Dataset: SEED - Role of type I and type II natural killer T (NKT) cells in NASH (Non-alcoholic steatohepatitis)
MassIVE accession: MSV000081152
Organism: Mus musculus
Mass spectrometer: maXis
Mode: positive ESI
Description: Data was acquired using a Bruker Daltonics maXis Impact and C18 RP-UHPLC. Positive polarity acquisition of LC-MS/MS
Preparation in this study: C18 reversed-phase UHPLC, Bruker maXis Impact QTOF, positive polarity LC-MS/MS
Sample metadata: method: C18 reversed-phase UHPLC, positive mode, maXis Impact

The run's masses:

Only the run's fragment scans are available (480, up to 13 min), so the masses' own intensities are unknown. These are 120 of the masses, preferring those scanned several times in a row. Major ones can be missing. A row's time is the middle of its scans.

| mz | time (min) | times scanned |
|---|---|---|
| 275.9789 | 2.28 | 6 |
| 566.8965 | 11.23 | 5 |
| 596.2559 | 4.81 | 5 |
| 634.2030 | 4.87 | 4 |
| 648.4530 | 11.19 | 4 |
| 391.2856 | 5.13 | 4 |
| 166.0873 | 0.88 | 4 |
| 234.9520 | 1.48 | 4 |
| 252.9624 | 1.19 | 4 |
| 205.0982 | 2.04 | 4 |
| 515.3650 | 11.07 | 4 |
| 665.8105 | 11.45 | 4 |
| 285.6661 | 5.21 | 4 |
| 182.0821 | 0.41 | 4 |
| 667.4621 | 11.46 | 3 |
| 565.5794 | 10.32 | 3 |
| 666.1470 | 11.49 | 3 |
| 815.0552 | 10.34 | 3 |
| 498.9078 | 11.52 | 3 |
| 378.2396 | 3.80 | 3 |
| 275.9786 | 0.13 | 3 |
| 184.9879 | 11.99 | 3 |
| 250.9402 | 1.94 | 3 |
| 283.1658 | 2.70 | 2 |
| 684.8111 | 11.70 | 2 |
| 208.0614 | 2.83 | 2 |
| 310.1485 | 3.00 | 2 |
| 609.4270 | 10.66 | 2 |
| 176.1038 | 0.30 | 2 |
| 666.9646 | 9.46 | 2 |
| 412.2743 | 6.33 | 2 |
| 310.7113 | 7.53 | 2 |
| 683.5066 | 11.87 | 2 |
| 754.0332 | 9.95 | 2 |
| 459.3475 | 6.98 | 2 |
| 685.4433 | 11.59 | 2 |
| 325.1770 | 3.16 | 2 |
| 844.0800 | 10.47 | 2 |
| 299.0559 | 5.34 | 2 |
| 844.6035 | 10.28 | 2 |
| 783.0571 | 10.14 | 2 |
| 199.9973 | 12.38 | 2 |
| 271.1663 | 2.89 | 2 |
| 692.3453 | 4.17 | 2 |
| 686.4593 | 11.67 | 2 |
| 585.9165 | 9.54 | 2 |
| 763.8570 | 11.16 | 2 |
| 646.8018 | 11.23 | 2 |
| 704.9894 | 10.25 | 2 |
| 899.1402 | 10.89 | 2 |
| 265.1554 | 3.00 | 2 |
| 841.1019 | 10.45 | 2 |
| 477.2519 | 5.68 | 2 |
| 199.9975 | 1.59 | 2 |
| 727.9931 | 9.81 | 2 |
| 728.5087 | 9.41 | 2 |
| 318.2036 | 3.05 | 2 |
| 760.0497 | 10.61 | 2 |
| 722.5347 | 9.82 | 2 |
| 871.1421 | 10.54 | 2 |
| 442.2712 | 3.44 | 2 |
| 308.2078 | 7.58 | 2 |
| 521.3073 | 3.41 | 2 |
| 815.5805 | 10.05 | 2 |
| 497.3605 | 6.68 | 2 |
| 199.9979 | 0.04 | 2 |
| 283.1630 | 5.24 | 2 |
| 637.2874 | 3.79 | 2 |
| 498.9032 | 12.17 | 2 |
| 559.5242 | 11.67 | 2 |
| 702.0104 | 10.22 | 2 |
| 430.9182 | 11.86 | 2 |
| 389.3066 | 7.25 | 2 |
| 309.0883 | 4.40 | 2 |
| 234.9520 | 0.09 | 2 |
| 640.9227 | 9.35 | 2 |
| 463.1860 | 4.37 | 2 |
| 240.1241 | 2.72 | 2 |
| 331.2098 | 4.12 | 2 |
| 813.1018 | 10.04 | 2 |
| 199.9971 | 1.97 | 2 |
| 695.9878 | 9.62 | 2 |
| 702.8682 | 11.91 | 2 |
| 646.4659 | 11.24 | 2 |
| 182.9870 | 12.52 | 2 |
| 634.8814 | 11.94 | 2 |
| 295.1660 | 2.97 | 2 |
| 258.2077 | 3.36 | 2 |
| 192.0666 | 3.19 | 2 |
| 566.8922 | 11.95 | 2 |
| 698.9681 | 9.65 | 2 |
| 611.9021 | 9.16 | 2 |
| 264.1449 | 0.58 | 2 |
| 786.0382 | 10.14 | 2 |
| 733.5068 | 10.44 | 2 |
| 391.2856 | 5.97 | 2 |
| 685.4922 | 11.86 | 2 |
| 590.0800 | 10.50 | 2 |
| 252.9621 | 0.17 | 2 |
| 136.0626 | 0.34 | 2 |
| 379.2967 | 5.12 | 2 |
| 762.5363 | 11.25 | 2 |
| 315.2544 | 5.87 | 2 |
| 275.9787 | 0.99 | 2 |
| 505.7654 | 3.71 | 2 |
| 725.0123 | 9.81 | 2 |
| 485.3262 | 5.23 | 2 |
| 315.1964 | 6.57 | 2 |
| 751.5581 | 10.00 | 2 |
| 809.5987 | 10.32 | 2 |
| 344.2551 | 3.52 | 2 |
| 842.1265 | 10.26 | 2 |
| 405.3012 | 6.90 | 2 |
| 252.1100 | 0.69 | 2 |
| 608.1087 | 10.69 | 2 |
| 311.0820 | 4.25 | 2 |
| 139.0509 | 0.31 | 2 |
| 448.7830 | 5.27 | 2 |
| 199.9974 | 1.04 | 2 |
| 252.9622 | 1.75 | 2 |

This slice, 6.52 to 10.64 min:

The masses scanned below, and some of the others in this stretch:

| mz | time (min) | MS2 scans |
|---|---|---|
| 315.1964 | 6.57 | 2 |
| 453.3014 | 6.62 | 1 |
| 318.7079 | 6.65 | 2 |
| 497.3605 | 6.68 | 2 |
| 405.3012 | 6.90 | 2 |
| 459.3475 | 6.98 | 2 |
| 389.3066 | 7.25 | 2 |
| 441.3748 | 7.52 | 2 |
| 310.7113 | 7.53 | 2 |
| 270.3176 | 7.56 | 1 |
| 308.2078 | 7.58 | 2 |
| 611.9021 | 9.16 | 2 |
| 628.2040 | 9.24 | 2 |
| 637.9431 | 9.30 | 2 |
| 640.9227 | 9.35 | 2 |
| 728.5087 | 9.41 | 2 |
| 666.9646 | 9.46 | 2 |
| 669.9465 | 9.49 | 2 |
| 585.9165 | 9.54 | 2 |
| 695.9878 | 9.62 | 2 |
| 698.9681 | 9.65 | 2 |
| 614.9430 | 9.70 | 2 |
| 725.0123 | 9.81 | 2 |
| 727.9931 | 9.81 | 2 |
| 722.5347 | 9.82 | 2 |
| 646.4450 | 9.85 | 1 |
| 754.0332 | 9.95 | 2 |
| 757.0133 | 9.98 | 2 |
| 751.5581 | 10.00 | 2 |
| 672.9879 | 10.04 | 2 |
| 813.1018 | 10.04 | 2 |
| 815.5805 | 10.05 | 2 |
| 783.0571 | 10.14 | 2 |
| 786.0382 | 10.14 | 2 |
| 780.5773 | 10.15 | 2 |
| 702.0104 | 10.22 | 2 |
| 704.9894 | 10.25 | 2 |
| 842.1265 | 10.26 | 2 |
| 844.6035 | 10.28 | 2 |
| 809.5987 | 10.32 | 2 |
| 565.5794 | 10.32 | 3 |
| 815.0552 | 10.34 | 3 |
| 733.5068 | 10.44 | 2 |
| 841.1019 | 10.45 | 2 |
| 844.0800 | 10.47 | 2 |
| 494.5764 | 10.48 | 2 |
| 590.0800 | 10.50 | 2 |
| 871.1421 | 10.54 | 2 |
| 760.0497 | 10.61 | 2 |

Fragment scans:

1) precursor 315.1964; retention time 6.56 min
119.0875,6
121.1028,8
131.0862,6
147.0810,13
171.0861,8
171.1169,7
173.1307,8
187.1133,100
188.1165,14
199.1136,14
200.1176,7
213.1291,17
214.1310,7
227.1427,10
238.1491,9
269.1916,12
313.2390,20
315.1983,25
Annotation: Tentatively CC(C)c1ccc2c(c1)C(=O)CC1C(C)(C(=O)O)CCCC21C (C20H26O3, [M+H]+). (p = 0.65). Likely class: Prenol lipids.
Peaks: 315.1983 = precursor; 269.1916 = C19H25O+; 227.1427 = C16H19O+; 213.1291 = C15H17O+; 199.1136 = C14H15O+; 187.1133 = C13H15O+; 171.1169 = C13H15+; 147.0810 = C10H11O+; 131.0862 = C10H11+
Ranked candidates for C20H26O3 [M+H]+: CC(C)c1ccc2c(c1)C(=O)CC1C(C)(C(=O)O)CCCC21C: 65%; CC(C)c1ccc2c(c1)C(=O)CC1C(C)(C)CCCC21C(=O)O: 6%; CC(C)c1ccc2c(c1)C(=O)CC1C(C)(OC=O)CCCC21C: 5%; CC(C)c1ccc2c(c1)CC(=O)C1C(C)(C(=O)O)CCCC21C: 4%; CC(C)c1ccc2c(c1)C(=O)CC1(C)C(C(=O)O)CCCC21C: 4%; not listed: 16%

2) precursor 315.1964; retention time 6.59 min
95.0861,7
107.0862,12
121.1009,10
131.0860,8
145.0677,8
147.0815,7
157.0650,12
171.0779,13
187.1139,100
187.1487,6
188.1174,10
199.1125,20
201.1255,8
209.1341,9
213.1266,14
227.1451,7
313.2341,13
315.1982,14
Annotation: Tentatively CC(C)c1ccc2c(c1)C(=O)CC1C(C)(C(=O)O)CCCC21C (C20H26O3, [M+H]+). Much of the strong signal is not assigned to this ion.

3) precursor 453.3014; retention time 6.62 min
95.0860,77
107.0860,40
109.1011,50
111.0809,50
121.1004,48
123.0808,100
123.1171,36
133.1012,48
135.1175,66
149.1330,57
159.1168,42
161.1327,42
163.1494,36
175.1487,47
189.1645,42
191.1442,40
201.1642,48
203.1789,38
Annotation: Ion formula probably C29H41O4+. (p = 0.69).
Peaks: 203.1789 = C15H23+; 201.1642 = C15H21+; 191.1442 = C13H19O+; 189.1645 = C14H21+; 175.1487 = C13H19+; 163.1494 = C12H19+; 161.1327 = C12H17+; 159.1168 = C12H15+; 149.1330 = C11H17+; 135.1175 = C10H15+; 133.1012 = C10H13+; 123.1171 = C9H15+; 123.0808 = C8H11O+; 111.0809 = C7H11O+; 109.1011 = C8H13+; 107.0860 = C8H11+; 95.0860 = C7H11+

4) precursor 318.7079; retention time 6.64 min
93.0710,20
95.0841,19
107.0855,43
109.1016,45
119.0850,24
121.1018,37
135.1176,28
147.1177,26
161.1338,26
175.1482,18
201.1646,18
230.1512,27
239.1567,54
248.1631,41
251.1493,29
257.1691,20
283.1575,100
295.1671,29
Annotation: By mass alone: 109.1016 C8H13+, 107.0855 C8H11+, 93.0710 C7H9+.

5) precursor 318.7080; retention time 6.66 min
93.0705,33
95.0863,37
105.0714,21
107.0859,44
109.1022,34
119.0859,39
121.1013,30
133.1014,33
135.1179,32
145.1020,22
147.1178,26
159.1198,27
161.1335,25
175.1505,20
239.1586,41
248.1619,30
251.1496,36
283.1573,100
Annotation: By mass alone: 109.1022 C8H13+, 107.0859 C8H11+, 105.0714 C8H9+, 95.0863 C7H11+, 93.0705 C7H9+.

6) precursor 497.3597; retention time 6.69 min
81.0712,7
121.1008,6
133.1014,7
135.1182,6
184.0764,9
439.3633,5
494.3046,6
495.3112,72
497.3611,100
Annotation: Ion formula probably C30H50NaO4+. A better scan would help confirm this.

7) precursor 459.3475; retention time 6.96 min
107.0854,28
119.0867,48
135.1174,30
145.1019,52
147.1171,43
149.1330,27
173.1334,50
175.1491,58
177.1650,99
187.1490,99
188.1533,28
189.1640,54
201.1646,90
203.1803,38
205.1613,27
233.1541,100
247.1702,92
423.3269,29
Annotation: C29H47O4+; most likely C29H46O4 as [M+H]+. No structure assigned. (p = 0.99). Likely class: Prenol lipids.
Peaks: 423.3269 = C29H43O2+; 247.1702 = C16H23O2+; 233.1541 = C15H21O2+; 203.1803 = C15H23+; 201.1646 = C15H21+; 189.1640 = C14H21+; 187.1490 = C14H19+; 177.1650 = C13H21+; 175.1491 = C13H19+; 173.1334 = C13H17+; 149.1330 = C11H17+; 147.1171 = C11H15+; 145.1019 = C11H13+; 135.1174 = C10H15+; 119.0867 = C9H11+; 107.0854 = C8H11+

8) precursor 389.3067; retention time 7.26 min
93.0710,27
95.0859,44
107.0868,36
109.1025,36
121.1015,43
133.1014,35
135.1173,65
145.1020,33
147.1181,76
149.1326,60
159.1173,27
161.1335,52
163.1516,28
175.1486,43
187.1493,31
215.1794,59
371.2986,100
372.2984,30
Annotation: Ion formula C25H41O3+; adduct and structure open. (p = 1.00). Likely class: Steroids and steroid derivatives.
Peaks: 215.1794 = C16H23+; 187.1493 = C14H19+; 175.1486 = C13H19+; 161.1335 = C12H17+; 159.1173 = C12H15+; 149.1326 = C11H17+; 147.1181 = C11H15+; 145.1020 = C11H13+; 135.1173 = C10H15+; 133.1014 = C10H13+; 121.1015 = C9H13+; 109.1025 = C8H13+; 107.0868 = C8H11+; 95.0859 = C7H11+; 93.0710 = C7H9+
Ranked candidates for C25H42O4 [M+H-H2O]+: Methyl Deoxycholate, COC(=O)CCC(C)C1CCC2C3CCC4CC(O)CCC4(C)C3CC(O)C12C: 23%; COC1CCC2(C)C(CCC3C2CC(O)C2(C)C(C(C)CCC(=O)O)CCC32)C1: 3%; not listed: 74%

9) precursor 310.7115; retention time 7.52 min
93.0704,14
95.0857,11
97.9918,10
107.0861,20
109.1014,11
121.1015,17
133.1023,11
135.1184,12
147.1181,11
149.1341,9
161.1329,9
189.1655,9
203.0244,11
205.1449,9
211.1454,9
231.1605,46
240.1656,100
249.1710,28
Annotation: By mass alone: 109.1014 C8H13+, 107.0861 C8H11+, 95.0857 C7H11+, 93.0704 C7H9+.

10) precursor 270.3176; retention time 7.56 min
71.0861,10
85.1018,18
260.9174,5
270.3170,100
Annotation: Ion formula C18H40N+; adduct and structure open. (p = 0.96). Likely class: Organonitrogen compounds.
Peaks: 270.3170 = precursor; 85.1018 = C6H13+; 71.0861 = C5H11+

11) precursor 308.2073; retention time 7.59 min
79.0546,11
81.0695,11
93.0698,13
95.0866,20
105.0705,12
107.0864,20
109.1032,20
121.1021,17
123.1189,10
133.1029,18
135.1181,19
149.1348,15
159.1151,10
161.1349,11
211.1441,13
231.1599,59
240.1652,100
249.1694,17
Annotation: By mass alone: 135.1181 C10H15+, 107.0864 C8H11+, 105.0705 C8H9+, 95.0866 C7H11+, 93.0698 C7H9+, 81.0695 C6H9+, 79.0546 C6H7+.

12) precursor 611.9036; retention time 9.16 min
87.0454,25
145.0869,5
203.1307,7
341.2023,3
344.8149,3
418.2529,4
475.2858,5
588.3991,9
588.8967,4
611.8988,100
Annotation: By mass alone: 145.0869 C7H13O3+, 87.0454 C4H7O2+.

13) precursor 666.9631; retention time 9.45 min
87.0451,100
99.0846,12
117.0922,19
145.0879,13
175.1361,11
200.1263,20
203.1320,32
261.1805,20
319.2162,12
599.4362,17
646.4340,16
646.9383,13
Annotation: By mass alone: 117.0922 C6H13O2+, 87.0451 C4H7O2+.

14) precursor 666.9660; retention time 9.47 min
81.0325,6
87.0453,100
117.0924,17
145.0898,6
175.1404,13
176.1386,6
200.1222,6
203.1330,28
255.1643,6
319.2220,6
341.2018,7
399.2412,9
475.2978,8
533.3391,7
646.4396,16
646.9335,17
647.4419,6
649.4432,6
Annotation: By mass alone: 117.0924 C6H13O2+, 87.0453 C4H7O2+.

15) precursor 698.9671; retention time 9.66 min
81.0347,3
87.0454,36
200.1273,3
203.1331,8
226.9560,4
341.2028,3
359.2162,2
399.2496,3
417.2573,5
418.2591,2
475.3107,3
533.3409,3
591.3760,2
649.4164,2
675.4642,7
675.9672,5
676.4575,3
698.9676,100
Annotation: By mass alone: 87.0454 C4H7O2+, 81.0347 C5H5O+.

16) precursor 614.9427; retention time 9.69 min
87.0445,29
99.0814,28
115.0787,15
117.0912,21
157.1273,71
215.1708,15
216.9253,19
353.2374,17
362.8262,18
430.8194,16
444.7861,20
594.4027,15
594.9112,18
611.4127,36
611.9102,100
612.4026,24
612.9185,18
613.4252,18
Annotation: By mass alone: 99.0814 C6H11O+, 87.0445 C4H7O2+.

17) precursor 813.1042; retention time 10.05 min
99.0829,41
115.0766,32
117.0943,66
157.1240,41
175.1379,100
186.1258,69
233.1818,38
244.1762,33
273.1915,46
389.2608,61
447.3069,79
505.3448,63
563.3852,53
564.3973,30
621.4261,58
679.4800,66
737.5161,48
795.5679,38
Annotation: By mass alone: 157.1240 C9H17O2+, 115.0766 C6H11O2+.

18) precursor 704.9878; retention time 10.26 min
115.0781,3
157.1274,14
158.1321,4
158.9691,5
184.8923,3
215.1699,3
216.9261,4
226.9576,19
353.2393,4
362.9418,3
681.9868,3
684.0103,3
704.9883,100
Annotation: Ranked ion formulas (unconfirmed): C18H21BrF3N2O19+, score 1.00. Top candidate: [M+H]+ of C18H20BrF3N2O19.

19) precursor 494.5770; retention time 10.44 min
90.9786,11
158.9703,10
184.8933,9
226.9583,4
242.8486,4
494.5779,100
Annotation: Likely inorganic or metal-containing ion. (p = 0.80)

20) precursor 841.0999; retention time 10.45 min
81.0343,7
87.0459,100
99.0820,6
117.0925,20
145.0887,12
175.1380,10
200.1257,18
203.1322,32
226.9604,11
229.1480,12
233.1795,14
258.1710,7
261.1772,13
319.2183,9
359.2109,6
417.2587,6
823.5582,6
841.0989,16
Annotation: By mass alone: 117.0925 C6H13O2+, 81.0343 C5H5O+.

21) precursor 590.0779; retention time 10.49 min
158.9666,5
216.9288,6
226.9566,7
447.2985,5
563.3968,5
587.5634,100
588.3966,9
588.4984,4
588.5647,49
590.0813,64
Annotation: Likely inorganic or metal-containing ion. (p = 0.80)

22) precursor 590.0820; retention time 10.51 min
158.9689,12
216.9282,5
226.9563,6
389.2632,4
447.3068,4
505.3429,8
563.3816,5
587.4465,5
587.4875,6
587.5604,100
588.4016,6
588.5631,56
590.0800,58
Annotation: Likely inorganic or metal-containing ion. (p = 0.80)

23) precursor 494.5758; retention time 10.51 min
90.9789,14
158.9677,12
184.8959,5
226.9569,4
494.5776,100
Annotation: Likely inorganic or metal-containing ion. A better scan would help confirm this. (p = 0.66)

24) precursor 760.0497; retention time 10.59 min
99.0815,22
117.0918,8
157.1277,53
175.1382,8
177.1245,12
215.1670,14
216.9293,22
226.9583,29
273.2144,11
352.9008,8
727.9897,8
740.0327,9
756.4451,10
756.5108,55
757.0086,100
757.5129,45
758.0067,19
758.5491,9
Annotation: By mass alone: 117.0918 C6H13O2+, 99.0815 C6H11O+.

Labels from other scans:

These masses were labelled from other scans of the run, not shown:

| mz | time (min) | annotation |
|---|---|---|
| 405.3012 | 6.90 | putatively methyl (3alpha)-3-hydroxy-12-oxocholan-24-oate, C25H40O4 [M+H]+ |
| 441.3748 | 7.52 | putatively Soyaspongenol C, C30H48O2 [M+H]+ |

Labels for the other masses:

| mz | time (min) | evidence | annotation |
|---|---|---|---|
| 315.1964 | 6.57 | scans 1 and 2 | tentatively CC(C)c1ccc2c(c1)C(=O)CC1C(C)(C(=O)O)CCCC21C, C20H26O3 [M+H]+ |
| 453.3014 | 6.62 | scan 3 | tentatively C29H41O4+ |
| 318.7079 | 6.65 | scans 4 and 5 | unknown |
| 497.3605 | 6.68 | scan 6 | tentatively C30H50NaO4+ |
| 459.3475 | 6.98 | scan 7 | probably C29H46O4 [M+H]+ |
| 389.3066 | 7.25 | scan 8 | C25H41O3+ |
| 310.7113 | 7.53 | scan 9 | unknown |
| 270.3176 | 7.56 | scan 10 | C18H40N+ |
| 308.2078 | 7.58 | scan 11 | unknown |
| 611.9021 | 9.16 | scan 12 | unknown |
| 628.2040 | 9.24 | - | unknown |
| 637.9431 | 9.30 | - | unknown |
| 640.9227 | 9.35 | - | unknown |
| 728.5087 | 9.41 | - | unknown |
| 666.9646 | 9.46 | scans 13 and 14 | unknown |
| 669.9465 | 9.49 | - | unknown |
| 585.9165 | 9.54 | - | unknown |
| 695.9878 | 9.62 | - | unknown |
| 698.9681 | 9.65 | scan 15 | unknown |
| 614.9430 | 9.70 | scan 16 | unknown |
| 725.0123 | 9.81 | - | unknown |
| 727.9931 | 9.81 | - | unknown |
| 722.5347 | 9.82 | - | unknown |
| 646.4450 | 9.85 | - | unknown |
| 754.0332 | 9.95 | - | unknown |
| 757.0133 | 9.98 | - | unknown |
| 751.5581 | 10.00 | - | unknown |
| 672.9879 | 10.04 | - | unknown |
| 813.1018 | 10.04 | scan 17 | unknown |
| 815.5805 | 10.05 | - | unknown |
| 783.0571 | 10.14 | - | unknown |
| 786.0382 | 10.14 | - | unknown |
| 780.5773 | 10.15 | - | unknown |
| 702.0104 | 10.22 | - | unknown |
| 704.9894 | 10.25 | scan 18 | unknown |
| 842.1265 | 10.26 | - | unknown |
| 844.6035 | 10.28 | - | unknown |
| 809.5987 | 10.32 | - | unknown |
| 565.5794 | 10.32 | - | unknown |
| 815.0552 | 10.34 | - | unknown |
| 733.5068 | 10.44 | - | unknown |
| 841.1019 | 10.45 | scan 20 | unknown |
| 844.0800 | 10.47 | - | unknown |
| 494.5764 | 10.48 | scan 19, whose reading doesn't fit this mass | unknown |
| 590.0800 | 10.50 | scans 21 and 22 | probably an inorganic or metal-containing ion |
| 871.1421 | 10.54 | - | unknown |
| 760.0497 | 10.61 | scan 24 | unknown |